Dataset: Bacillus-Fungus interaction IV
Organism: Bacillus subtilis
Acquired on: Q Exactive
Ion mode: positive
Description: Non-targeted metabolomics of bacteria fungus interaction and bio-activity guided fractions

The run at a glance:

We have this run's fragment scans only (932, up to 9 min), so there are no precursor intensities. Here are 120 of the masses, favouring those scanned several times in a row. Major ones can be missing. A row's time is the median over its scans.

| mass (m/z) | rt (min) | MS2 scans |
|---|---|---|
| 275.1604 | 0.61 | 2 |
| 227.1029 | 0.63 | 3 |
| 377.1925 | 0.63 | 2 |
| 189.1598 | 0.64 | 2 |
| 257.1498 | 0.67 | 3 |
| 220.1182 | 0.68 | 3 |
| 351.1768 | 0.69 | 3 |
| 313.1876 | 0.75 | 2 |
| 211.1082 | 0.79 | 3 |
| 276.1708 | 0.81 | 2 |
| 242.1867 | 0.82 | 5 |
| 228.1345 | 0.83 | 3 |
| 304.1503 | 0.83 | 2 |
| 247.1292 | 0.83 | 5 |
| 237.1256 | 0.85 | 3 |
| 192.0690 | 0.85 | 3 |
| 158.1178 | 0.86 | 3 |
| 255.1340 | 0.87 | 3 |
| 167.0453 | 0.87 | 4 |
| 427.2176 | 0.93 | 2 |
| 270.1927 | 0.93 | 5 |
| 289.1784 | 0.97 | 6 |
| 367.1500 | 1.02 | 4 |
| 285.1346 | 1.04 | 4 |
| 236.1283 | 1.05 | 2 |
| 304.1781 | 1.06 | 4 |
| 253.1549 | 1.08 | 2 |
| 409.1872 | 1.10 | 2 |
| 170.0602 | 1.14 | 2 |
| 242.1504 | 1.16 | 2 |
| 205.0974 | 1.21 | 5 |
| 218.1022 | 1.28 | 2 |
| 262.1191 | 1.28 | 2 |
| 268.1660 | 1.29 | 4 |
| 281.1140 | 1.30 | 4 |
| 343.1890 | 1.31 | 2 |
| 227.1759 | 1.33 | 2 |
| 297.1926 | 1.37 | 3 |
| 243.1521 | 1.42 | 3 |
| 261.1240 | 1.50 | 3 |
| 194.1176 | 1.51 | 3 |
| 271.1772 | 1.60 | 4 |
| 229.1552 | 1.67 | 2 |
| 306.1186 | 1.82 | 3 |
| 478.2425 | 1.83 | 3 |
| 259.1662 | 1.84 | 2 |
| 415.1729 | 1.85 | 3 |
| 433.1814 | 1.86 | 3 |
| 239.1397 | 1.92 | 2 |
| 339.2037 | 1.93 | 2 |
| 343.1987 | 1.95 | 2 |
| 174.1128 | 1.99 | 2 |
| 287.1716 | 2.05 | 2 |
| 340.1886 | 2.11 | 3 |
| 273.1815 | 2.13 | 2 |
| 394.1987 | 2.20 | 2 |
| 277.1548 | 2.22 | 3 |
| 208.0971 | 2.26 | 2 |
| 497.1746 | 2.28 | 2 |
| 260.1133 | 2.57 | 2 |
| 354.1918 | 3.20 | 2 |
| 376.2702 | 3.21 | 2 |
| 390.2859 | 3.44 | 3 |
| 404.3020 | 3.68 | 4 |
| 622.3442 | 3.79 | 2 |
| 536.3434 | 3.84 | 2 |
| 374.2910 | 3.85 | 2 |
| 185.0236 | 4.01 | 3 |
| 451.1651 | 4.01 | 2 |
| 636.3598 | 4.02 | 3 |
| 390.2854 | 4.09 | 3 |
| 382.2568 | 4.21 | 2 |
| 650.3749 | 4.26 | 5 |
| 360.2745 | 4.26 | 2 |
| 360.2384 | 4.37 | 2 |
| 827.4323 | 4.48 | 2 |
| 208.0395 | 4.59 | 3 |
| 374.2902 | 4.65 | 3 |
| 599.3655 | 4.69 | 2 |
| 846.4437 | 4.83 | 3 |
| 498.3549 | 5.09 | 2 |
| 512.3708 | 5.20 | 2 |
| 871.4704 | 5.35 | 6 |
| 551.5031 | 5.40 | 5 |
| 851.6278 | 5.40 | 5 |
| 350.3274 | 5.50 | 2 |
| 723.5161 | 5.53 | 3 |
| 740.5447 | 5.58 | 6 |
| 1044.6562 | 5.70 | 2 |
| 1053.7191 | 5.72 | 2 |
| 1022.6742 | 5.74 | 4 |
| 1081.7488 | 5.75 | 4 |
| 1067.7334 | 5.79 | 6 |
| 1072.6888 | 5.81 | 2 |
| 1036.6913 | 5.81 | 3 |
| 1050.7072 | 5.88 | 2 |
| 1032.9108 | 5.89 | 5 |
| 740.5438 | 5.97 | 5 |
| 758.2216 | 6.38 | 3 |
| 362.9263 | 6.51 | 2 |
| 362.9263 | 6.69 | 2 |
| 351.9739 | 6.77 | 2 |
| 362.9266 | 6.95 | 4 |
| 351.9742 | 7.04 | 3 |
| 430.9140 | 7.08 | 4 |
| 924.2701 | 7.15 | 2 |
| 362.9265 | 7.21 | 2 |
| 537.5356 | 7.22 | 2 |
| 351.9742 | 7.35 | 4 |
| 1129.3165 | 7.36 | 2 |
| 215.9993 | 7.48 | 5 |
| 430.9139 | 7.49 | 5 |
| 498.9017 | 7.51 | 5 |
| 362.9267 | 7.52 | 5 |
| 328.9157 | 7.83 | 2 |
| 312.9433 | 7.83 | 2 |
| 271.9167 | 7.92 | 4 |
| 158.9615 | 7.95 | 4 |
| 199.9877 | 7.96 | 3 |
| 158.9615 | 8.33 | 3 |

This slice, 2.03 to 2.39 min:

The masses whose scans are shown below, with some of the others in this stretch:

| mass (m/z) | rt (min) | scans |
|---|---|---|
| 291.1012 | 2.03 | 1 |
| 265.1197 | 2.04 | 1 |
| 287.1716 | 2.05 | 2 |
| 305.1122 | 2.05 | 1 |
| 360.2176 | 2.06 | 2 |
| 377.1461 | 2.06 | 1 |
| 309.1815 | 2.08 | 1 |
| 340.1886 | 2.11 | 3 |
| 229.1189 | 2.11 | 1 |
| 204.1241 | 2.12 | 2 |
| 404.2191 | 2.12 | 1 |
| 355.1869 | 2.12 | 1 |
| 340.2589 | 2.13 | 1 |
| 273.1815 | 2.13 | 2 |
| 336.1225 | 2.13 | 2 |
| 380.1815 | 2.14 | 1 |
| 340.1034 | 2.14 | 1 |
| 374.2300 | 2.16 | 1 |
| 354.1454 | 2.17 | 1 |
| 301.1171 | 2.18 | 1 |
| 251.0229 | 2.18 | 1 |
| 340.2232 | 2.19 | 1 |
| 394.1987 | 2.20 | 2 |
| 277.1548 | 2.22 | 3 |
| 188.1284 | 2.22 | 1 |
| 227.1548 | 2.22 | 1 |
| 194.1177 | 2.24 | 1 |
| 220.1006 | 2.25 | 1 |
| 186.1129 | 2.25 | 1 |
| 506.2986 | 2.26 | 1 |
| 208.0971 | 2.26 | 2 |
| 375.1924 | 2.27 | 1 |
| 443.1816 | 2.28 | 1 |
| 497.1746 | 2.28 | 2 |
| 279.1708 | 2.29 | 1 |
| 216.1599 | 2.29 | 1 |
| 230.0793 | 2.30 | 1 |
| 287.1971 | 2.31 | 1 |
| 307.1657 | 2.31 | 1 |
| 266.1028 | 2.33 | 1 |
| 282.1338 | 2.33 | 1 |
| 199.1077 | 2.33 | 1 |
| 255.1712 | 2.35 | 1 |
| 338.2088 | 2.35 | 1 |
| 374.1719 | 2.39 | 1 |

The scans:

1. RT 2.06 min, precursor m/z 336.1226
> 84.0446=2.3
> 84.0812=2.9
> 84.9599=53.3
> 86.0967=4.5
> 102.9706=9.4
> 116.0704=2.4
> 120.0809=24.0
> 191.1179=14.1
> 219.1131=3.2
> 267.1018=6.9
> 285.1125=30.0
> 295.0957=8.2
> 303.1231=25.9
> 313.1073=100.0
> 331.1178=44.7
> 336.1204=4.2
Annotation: Probably not a sample metabolite as such: calcium adduct ion, CaC14H22N3O4+. (p = 0.66)

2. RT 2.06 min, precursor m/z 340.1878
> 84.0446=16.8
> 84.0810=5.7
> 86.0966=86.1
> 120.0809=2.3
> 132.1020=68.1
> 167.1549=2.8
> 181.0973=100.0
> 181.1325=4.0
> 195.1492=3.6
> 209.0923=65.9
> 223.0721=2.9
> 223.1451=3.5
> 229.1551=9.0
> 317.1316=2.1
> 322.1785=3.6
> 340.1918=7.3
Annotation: Likely formula C16H25N3O5 ([M+H]+, ion C16H26N3O5+). (p = 0.73).
Structure candidates for C16H25N3O5 [M+H]+, most likely first:
  CC(C)CC(NC(=O)C1CCCN1C(=O)C1CCC(=O)N1)C(=O)O (in silico): 0.08
  CCC(C)C(NC(=O)C1CCCN1C(=O)C1CCC(=O)N1)C(=O)O (in silico): 0.06
  other: 0.86
Annotated peaks:
  84.0446 = C4H6NO+
  84.0810 = C5H10N+
  86.0966 = C5H12N+
  132.1020 = C6H14NO2+
  181.0973 = C9H13N2O2+ (C7H13NO3 lost)
  209.0923 = C10H13N2O3+ (C6H13NO2 lost)
  229.1551 = C11H21N2O3+ (C5H5NO2 lost)

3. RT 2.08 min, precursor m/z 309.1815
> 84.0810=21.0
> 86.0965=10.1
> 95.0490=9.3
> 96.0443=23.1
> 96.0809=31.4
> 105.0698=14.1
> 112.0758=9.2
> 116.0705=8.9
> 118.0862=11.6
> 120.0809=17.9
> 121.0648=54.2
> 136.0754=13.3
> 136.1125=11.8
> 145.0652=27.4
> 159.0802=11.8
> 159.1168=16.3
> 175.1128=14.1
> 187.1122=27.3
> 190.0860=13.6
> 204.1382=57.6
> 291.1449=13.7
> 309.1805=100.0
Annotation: Ion formula probably C16H25N2O4+. (p = 0.57).
Annotated peaks:
  84.0810 = C5H10N+
  86.0965 = C5H12N+
  95.0490 = C6H7O+
  96.0443 = C5H6NO+
  96.0809 = C6H10N+
  105.0698 = C8H9+
  112.0758 = C6H10NO+ (C10H15NO3 lost)
  116.0705 = C5H10NO2+ (C11H15NO2 lost)
  118.0862 = C5H12NO2+ (C11H13NO2 lost)
  120.0809 = C8H10N+ (C8H15NO4 lost)
  121.0648 = C8H9O+ (C8H16N2O3 lost)
  136.0754 = C8H10NO+ (C8H15NO3 lost)
  136.1125 = C9H14N+ (C7H11NO4 lost)
  145.0652 = C10H9O+ (C6H16N2O3 lost)
  159.0802 = C11H11O+ (C5H14N2O3 lost)
  159.1168 = C12H15+ (C4H10N2O4 lost)
  175.1128 = C12H15O+ (C4H10N2O3 lost)
  187.1122 = C13H15O+ (C3H10N2O3 lost)
  190.0860 = C11H12NO2+ (C5H13NO2 lost)
  204.1382 = C13H18NO+ (C3H7NO3 lost)
  309.1805 = C16H25N2O4+ (precursor)

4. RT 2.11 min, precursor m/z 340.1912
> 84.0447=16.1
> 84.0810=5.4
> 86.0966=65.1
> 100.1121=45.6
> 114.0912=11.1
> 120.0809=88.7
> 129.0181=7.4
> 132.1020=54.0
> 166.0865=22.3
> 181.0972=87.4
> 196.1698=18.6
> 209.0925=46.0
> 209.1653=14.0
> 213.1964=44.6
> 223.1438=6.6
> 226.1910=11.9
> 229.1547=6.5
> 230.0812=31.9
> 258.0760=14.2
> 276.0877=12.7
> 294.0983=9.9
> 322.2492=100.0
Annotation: Ion formula probably C21H26NO3+.

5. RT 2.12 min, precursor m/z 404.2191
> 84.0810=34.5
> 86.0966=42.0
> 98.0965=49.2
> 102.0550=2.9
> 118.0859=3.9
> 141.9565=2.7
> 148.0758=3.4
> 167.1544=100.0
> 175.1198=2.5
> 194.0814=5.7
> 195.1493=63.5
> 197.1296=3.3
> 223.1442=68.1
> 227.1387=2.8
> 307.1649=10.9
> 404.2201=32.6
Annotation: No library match. Formula candidates: C21H30N3O5+ 0.60. If right, neutral C21H29N3O5, [M+H]+. Under C21H30N3O5+: fragments: 307.1649 C16H23N2O4+, 223.1442 C12H19N2O2+, 195.1493 C11H19N2O+, 194.0814 C10H12NO3+, 167.1544 C10H19N2+, 98.0965 C6H12N+, 86.0966 C5H12N+, 84.0810 C5H10N+.

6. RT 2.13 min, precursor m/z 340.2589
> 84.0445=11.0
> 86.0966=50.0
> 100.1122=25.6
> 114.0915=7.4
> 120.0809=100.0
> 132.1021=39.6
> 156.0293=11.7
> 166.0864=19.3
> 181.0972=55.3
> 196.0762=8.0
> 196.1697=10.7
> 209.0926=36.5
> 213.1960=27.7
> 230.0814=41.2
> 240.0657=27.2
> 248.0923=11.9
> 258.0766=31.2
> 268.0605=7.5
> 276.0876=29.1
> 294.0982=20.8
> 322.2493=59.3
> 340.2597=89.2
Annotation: Ion formula probably C18H34N3O3+. A better scan would help confirm this. (p = 0.73).
Structure candidates for C18H33N3O3 [M+H]+, most likely first:
  O=C1CCCCCNC(=O)CCCCCNC(=O)CCCCCN1: 0.46
  other: 0.54
Annotated peaks:
  84.0445 = C4H6NO+
  86.0966 = C5H12N+
  100.1122 = C6H14N+
  114.0915 = C6H12NO+
  120.0809 = C8H10N+
  132.1021 = C6H14NO2+
  166.0864 = C9H12NO2+ (C9H22N2O lost)
  181.0972 = C9H13N2O2+ (C9H21NO lost)
  196.1697 = C12H22NO+ (C6H12N2O2 lost)
  213.1960 = C12H25N2O+ (C6H9NO2 lost)
  322.2493 = C18H32N3O2+ (H2O lost)
  340.2597 = C18H34N3O3+ (precursor)

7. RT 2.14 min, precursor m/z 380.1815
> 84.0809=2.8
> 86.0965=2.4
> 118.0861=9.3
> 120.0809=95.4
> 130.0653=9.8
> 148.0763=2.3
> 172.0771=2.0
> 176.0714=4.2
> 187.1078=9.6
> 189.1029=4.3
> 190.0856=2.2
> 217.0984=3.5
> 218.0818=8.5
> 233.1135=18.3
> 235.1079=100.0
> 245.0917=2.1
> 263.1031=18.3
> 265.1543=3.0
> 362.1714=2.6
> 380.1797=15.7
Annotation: Tentatively Phe-Asp-Val, CC(C)C(NC(=O)C(CC(=O)O)NC(=O)C(N)Cc1ccccc1)C(=O)O or a related isomer (C18H25N3O6, [M+H]+). (p = 0.61).
Annotated peaks:
  118.0861 = C5H12NO2+
  120.0809 = C8H10N+
  130.0653 = C9H8N+
  176.0714 = C10H10NO2+
  187.1078 = C8H15N2O3+ (C10H11NO3 lost)
  189.1029 = C11H13N2O+ (C7H13NO5 lost)
  218.0818 = C12H12NO3+ (C6H14N2O3 lost)
  233.1135 = C9H17N2O5+ (C9H9NO lost)
  235.1079 = C12H15N2O3+ (C6H11NO3 lost)
  263.1031 = C13H15N2O4+ (C5H11NO2 lost)
  380.1797 = C18H26N3O6+ (precursor)

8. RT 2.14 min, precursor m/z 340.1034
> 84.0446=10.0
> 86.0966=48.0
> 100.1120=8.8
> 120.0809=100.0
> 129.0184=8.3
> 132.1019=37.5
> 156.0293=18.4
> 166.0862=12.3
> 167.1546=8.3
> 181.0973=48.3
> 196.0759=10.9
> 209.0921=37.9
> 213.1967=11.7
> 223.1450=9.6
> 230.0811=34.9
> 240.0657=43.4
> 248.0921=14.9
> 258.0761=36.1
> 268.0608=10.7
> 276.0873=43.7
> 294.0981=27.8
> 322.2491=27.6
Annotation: Likely formula C15H17NO8 ([M+H]+, ion C15H18NO8+). (p = 1.00). Likely class: Carboxylic acids and derivatives.
Structure candidates for C15H17NO8 [M+H]+, most likely first:
  O=C(O)CC(O)(CC(=O)O)C(=O)NC(Cc1ccccc1)C(=O)O: 0.20
  O=C(O)CC(O)(CC(=O)NC(Cc1ccccc1)C(=O)O)C(=O)O: 0.17
  other: 0.63
Annotated peaks:
  84.0446 = C4H6NO+
  86.0966 = C5H12N+
  120.0809 = C8H10N+
  129.0184 = C5H5O4+
  156.0293 = C6H6NO4+ (C9H12O4 lost)
  166.0862 = C9H12NO2+ (C6H6O6 lost)
  196.0759 = C13H10NO+
  230.0811 = C13H12NO3+ (C2H6O5 lost)
  240.0657 = C14H10NO3+
  248.0921 = C13H14NO4+ (C2H4O4 lost)
  258.0761 = C14H12NO4+
  268.0608 = C15H10NO4+
  276.0873 = C14H14NO5+ (CH2O2 + H2O lost)
  294.0981 = C14H16NO6+ (CH2O2 lost)

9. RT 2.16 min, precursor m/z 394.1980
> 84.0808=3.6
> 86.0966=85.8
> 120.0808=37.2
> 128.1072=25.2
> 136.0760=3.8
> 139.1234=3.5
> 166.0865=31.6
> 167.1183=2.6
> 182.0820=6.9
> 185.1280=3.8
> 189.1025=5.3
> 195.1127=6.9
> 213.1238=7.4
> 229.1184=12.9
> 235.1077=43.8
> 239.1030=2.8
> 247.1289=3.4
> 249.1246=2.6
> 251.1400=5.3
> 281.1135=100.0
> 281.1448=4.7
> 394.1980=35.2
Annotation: Tentatively Leu-Asp-Phe, CC(C)CC(N)C(=O)NC(CC(=O)O)C(=O)NC(Cc1ccccc1)C(=O)O or a related isomer (C19H27N3O6, [M+H]+). (p = 0.51).
Annotated peaks:
  86.0966 = C5H12N+
  120.0808 = C8H10N+
  128.1072 = C7H14NO+
  166.0865 = C9H12NO2+
  182.0820 = C9H12NO3+
  189.1025 = C11H13N2O+
  195.1127 = C10H15N2O2+ (C9H13NO4 lost)
  213.1238 = C10H17N2O3+ (C9H11NO3 lost)
  229.1184 = C10H17N2O4+ (C9H11NO2 lost)
  235.1077 = C12H15N2O3+ (C7H13NO3 lost)
  251.1400 = C13H19N2O3+ (C6H9NO3 lost)
  281.1135 = C13H17N2O5+ (C6H11NO lost)
  394.1980 = C19H28N3O6+ (precursor)

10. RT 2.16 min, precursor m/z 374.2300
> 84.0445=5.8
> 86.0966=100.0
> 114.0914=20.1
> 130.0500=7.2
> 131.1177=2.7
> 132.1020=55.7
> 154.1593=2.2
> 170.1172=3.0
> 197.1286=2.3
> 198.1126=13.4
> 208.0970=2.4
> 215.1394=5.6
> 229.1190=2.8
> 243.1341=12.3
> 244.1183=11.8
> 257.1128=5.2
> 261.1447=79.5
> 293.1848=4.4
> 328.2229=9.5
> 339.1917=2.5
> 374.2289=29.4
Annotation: Likely formula C17H31N3O6 ([M+H]+, ion C17H32N3O6+). (p = 0.99).
Structure candidates for C17H31N3O6 [M+H]+, most likely first:
  CC(C)CC(N)C(=O)NC(CCC(=O)NC(CC(C)C)C(=O)O)C(=O)O (in silico): 0.09
  CCC(C)C(N)C(=O)NC(CCC(=O)NC(CC(C)C)C(=O)O)C(=O)O (in silico): 0.03
  other: 0.88
Annotated peaks:
  84.0445 = C4H6NO+
  86.0966 = C5H12N+
  114.0914 = C6H12NO+
  130.0500 = C5H8NO3+
  132.1020 = C6H14NO2+
  198.1126 = C10H16NO3+ (C7H16N2O3 lost)
  215.1394 = C10H19N2O3+ (C7H13NO3 lost)
  243.1341 = C11H19N2O4+ (C6H13NO2 lost)
  244.1183 = C11H18NO5+ (C6H14N2O lost)
  257.1128 = C11H17N2O5+ (C6H15NO lost)
  261.1447 = C11H21N2O5+ (C6H11NO lost)
  293.1848 = C16H25N2O3+
  328.2229 = C16H30N3O4+ (CH2O2 lost)
  374.2289 = C17H32N3O6+ (precursor)

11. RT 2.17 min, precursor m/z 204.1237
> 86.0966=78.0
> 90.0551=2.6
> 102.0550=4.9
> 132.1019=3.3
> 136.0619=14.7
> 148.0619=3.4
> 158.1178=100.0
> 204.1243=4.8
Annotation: The ion is C9H18NO4+. (p = 1.00). Likely class: Carboxylic acids and derivatives.
Annotated peaks:
  86.0966 = C5H12N+ (C4H6O4 lost)
  102.0550 = C4H8NO2+ (C5H10O2 lost)
  158.1178 = C8H16NO2+ (CH2O2 lost)
  204.1243 = C9H18NO4+ (precursor)

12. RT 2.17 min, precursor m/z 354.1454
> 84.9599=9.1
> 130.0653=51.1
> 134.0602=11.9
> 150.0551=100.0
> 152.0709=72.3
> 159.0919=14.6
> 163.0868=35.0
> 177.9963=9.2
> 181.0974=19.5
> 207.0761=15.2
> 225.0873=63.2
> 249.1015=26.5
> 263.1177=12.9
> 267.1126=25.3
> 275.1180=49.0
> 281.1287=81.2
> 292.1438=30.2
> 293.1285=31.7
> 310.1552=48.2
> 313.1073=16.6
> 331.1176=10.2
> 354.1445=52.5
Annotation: Likely formula C19H19N3O4 ([M+H]+, ion C19H20N3O4+). (p = 0.85).
Structure candidates for C19H19N3O4 [M+H]+, most likely first:
  Cc1ncc(CO)c(C2NC(C(=O)O)Cc3c2[nH]c2ccccc32)c1O: 0.46
  Cc1ncc(CO)c(C=NC(Cc2c[nH]c3ccccc23)C(=O)O)c1O: 0.09
  O=C(O)C1=CC(=CC=NC(Cc2c[nH]c3ccccc23)C(=O)O)CCN1: 0.03
  other: 0.42
Annotated peaks:
  130.0653 = C9H8N+
  134.0602 = C8H8NO+
  150.0551 = C8H8NO2+
  152.0709 = C8H10NO2+
  159.0919 = C10H11N2+ (C9H9NO4 lost)
  163.0868 = C9H11N2O+ (C10H9NO3 lost)
  181.0974 = C9H13N2O2+ (C10H7NO2 lost)
  207.0761 = C10H11N2O3+ (C9H9NO lost)
  225.0873 = C10H13N2O4+ (C9H7N lost)
  249.1015 = C16H13N2O+ (C3H7NO3 lost)
  263.1177 = C17H15N2O+ (C2H5NO3 lost)
  267.1126 = C16H15N2O2+ (C3H5NO2 lost)
  275.1180 = C18H15N2O+ (CH5NO3 lost)
  281.1287 = C17H17N2O2+ (C2H3NO2 lost)
  292.1438 = C18H18N3O+ (CH2O3 lost)
  293.1285 = C18H17N2O2+ (CH3NO2 lost)
  310.1552 = C18H20N3O2+ (CO2 lost)
  313.1073 = C16H15N3O4+•
  354.1445 = C19H20N3O4+ (precursor)

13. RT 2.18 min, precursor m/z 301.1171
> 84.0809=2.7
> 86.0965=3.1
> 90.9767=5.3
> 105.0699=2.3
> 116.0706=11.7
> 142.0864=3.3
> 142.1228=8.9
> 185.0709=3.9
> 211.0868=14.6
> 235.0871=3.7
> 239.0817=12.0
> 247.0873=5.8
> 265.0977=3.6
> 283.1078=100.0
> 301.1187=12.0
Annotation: Tentatively 3,4,5-trihydroxy-1-(9H-pyrido[3,4-b]indol-1-yl)pentan-1-one, O=C(CC(O)C(O)CO)c1nccc2c1[nH]c1ccccc12 (C16H16N2O4, [M+H]+). (p = 0.62).
Structure candidates for C16H16N2O4 [M+H]+, most likely first:
  3,4,5-trihydroxy-1-(9H-pyrido[3,4-b]indol-1-yl)pentan-1-one, O=C(CC(O)C(O)CO)c1nccc2c1[nH]c1ccccc12: 0.62
  3,4,5-trihydroxy-2-(9H-pyrido[3,4-b]indol-1-yl)pentanal, O=CC(c1nccc2c1[nH]c1ccccc12)C(O)C(O)CO: 0.03
  other: 0.35
Annotated peaks:
  116.0706 = C5H10NO2+ (C11H7NO2 lost)
  211.0868 = C13H11N2O+ (C3H6O3 lost)
  239.0817 = C14H11N2O2+ (C2H6O2 lost)
  247.0873 = C16H11N2O+ (3 H2O lost)
  283.1078 = C16H15N2O3+ (H2O lost)
  301.1187 = C16H17N2O4+ (precursor)

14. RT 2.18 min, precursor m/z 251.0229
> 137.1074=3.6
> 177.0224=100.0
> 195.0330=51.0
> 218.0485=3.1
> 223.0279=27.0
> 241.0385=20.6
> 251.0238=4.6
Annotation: Probably not a sample metabolite as such: calcium adduct ion, CaC10H11O5+. (p = 0.95)

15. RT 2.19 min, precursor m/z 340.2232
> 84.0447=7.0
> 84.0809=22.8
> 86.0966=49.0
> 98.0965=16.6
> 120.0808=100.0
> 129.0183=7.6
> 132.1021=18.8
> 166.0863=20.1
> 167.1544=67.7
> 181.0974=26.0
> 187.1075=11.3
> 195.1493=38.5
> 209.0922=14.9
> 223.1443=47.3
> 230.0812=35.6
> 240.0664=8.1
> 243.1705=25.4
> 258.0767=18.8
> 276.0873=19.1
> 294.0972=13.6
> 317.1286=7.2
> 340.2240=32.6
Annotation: Likely formula C17H29N3O4 ([M+H]+, ion C17H30N3O4+). (p = 0.82).
Annotated peaks:
  84.0447 = C4H6NO+
  84.0809 = C5H10N+
  86.0966 = C5H12N+
  98.0965 = C6H12N+
  120.0808 = C8H10N+
  129.0183 = C5H5O4+
  132.1021 = C6H14NO2+
  166.0863 = C9H12NO2+ (C8H18N2O2 lost)
  167.1544 = C10H19N2+ (C7H11NO4 lost)
  181.0974 = C9H13N2O2+ (C8H17NO2 lost)
  187.1075 = C8H15N2O3+ (C9H15NO lost)
  195.1493 = C11H19N2O+ (C6H11NO3 lost)
  209.0922 = C10H13N2O3+ (C7H17NO lost)
  223.1443 = C12H19N2O2+ (C5H11NO2 lost)
  243.1705 = C12H23N2O3+ (C5H7NO lost)
  340.2240 = C17H30N3O4+ (precursor)

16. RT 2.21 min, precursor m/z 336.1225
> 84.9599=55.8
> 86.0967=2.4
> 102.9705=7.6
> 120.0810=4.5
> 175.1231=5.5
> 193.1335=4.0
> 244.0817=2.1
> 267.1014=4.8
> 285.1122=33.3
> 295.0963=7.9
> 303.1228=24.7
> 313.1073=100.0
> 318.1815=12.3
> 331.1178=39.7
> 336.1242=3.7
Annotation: Probably not a sample metabolite as such: calcium adduct ion, CaC14H22N3O4+. (p = 0.66)

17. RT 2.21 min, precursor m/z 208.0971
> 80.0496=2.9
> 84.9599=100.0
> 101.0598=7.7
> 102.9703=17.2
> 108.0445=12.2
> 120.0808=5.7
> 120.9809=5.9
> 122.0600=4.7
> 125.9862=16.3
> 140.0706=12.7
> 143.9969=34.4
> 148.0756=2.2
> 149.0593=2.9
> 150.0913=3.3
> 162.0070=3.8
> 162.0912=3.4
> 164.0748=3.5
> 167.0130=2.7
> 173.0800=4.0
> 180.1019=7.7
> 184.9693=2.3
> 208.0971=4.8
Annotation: Probably not a sample metabolite as such: calcium adduct ion, CaC5H18N3O3+. (p = 0.67)

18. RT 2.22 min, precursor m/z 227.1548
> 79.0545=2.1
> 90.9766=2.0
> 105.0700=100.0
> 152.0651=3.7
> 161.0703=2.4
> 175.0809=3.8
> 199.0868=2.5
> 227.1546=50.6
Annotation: Ion formula probably C15H19N2+. This spectrum alone may not be enough to confirm it. (p = 0.84).
Structure candidates for C15H19N2 [M]+, most likely first:
  4-(dimethylamino)-1-[(3-methylphenyl)methyl]pyridin-1-ium, Cc1cccc(C[n+]2ccc(N(C)C)cc2)c1: 0.27
  Cc1ccccc1C[n+]1ccc(N(C)C)cc1: 0.24
  other: 0.49
Annotated peaks:
  105.0700 = C8H9+ (C7H10N2 lost)
  227.1546 = C15H19N2+ (precursor)

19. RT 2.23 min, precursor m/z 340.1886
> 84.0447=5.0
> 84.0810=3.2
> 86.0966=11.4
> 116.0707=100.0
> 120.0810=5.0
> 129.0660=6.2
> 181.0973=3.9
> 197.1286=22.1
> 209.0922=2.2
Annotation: Tentatively CCC(C)C(NC(=O)C1CCC(=O)N1)C(=O)N1CCCC1C(=O)O or a related isomer (C16H25N3O5, [M+H]+). (p = 0.58).
Annotated peaks:
  84.0447 = C4H6NO+
  86.0966 = C5H12N+
  116.0707 = C5H10NO2+
  120.0810 = C8H10N+
  129.0660 = C5H9N2O2+
  197.1286 = C10H17N2O2+ (C6H9NO3 lost)

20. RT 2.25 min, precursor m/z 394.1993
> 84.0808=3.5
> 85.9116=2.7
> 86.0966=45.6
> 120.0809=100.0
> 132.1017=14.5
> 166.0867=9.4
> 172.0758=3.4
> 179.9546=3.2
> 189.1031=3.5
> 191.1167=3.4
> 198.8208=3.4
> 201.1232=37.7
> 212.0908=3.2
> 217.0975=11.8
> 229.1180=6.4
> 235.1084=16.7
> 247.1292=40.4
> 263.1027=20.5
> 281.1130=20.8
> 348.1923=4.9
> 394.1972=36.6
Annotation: Likely formula C19H27N3O6 ([M+H]+, ion C19H28N3O6+). (p = 0.98).
Structure candidates for C19H27N3O6 [M+H]+, most likely first:
  Phe-Asp-Ile, CCC(C)C(NC(=O)C(CC(=O)O)NC(=O)C(N)Cc1ccccc1)C(=O)O: 0.19
  Phe-Asp-Leu, CC(C)CC(NC(=O)C(CC(=O)O)NC(=O)C(N)Cc1ccccc1)C(=O)O: 0.13
  other: 0.68
Annotated peaks:
  86.0966 = C5H12N+
  120.0809 = C8H10N+
  132.1017 = C6H14NO2+
  166.0867 = C9H12NO2+
  201.1232 = C9H17N2O3+ (C10H11NO3 lost)
  217.0975 = C12H13N2O2+ (C7H15NO4 lost)
  229.1180 = C10H17N2O4+ (C9H11NO2 lost)
  235.1084 = C12H15N2O3+ (C7H13NO3 lost)
  247.1292 = C10H19N2O5+ (C9H9NO lost)
  263.1027 = C13H15N2O4+ (C6H13NO2 lost)
  281.1130 = C13H17N2O5+ (C6H11NO lost)
  348.1923 = C18H26N3O4+ (CH2O2 lost)
  394.1972 = C19H28N3O6+ (precursor)

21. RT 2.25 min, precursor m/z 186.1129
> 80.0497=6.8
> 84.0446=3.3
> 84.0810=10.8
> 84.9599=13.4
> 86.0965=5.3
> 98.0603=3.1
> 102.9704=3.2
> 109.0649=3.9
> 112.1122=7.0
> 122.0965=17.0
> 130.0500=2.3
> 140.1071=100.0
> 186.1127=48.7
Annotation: Likely formula C9H15NO3 ([M+H]+, ion C9H16NO3+). (p = 0.84).
Annotated peaks:
  80.0497 = C5H6N+ (C4H10O3 lost)
  84.0810 = C5H10N+ (C4H6O3 lost)
  86.0965 = C5H12N+ (C4H4O3 lost)
  112.1122 = C7H14N+ (C2H2O3 lost)
  122.0965 = C8H12N+ (CH2O2 + H2O lost)
  140.1071 = C8H14NO+ (CH2O2 lost)
  186.1127 = C9H16NO3+ (precursor)

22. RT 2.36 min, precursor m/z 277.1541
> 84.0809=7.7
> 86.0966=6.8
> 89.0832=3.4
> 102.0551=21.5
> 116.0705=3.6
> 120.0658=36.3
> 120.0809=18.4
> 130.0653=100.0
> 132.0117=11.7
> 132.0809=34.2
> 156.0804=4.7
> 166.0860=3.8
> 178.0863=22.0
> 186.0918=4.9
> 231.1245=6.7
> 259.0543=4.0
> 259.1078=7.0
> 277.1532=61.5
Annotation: Ion formula probably C15H21N2O3+. A better scan would help confirm this. (p = 0.87).
Structure candidates, most likely first:
  Cyclo(Tyr-Leu), CC(C)CC1NC(=O)C(Cc2ccc(O)cc2)NC1=O as [M+H]+: 0.17
  CCC(C)C1NC(=O)C(Cc2ccc(O)cc2)NC1=O as [M+H]+: 0.17
  H-Leu-Tyr-OH, CC(C)CC(N)C(=O)NC(Cc1ccc(O)cc1)C(=O)O as [M+H-H2O]+: 0.03
  other: 0.63
Annotated peaks:
  84.0809 = C5H10N+ (C10H11NO3 lost)
  86.0966 = C5H12N+ (C10H9NO3 lost)
  102.0551 = C4H8NO2+ (C11H13NO lost)
  120.0658 = C4H10NO3+ (C11H11N lost)
  120.0809 = C8H10N+ (C7H11NO3 lost)
  130.0653 = C9H8N+ (C6H13NO3 lost)
  132.0809 = C9H10N+ (C6H11NO3 lost)
  156.0804 = C11H10N+ (C4H11NO3 lost)
  178.0863 = C10H12NO2+ (C5H9NO lost)
  186.0918 = C12H12NO+ (C3H9NO2 lost)
  277.1532 = C15H21N2O3+ (precursor)

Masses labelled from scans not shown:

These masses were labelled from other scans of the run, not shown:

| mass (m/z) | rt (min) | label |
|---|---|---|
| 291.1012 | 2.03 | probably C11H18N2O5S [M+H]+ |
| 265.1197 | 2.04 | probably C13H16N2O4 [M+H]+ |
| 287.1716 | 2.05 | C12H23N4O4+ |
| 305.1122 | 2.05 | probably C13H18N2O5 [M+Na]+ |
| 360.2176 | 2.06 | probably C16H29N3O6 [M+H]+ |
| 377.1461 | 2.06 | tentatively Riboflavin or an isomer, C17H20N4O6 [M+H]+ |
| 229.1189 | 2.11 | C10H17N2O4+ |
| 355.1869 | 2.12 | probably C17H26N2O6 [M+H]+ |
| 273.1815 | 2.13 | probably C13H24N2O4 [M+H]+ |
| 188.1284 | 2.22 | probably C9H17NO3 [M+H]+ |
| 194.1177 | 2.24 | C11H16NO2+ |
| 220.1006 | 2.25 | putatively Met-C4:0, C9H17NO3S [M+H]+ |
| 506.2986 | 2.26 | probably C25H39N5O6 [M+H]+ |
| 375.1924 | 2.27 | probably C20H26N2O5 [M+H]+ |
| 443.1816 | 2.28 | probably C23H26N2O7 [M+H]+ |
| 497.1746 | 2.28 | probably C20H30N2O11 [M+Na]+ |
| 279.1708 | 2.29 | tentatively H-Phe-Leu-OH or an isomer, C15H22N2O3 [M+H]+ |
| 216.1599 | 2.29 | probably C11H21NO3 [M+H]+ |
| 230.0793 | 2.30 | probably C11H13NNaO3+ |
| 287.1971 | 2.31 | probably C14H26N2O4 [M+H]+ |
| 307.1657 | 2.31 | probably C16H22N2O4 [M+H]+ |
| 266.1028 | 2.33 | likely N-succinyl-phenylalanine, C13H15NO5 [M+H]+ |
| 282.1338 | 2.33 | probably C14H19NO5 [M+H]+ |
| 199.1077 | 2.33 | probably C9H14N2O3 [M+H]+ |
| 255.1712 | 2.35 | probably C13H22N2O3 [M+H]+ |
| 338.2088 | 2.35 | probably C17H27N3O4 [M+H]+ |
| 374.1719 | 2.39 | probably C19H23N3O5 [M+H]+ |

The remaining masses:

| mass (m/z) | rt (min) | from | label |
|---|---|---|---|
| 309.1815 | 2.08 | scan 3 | tentatively C16H25N2O4+ |
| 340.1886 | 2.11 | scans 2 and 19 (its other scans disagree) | tentatively CCC(C)C(NC(=O)C1CCC(=O)N1)C(=O)N1CCCC1C(=O)O or an isomer, C16H25N3O5 [M+H]+ |
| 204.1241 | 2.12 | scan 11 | C9H18NO4+ |
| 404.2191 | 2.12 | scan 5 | unknown |
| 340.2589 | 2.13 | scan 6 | tentatively C18H34N3O3+ |
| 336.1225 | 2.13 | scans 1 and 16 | probably a calcium adduct ion |
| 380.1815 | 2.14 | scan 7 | tentatively Phe-Asp-Val or an isomer, C18H25N3O6 [M+H]+ |
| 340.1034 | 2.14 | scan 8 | probably C15H17NO8 [M+H]+ |
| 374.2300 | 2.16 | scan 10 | probably C17H31N3O6 [M+H]+ |
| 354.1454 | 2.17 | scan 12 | probably C19H19N3O4 [M+H]+ |
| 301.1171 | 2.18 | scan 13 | tentatively 3,4,5-trihydroxy-1-(9H-pyrido[3,4-b]indol-1-yl)pentan-1-one, C16H16N2O4 [M+H]+ |
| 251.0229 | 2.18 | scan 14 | probably a calcium adduct ion |
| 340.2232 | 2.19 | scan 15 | probably C17H29N3O4 [M+H]+ |
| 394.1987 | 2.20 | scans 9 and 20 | tentatively Leu-Asp-Phe or an isomer, C19H27N3O6 [M+H]+ |
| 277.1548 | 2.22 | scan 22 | tentatively C15H21N2O3+ |
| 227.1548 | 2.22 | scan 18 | tentatively C15H19N2+ |
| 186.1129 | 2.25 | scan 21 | probably C9H15NO3 [M+H]+ |
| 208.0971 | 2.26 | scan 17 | probably a calcium adduct ion |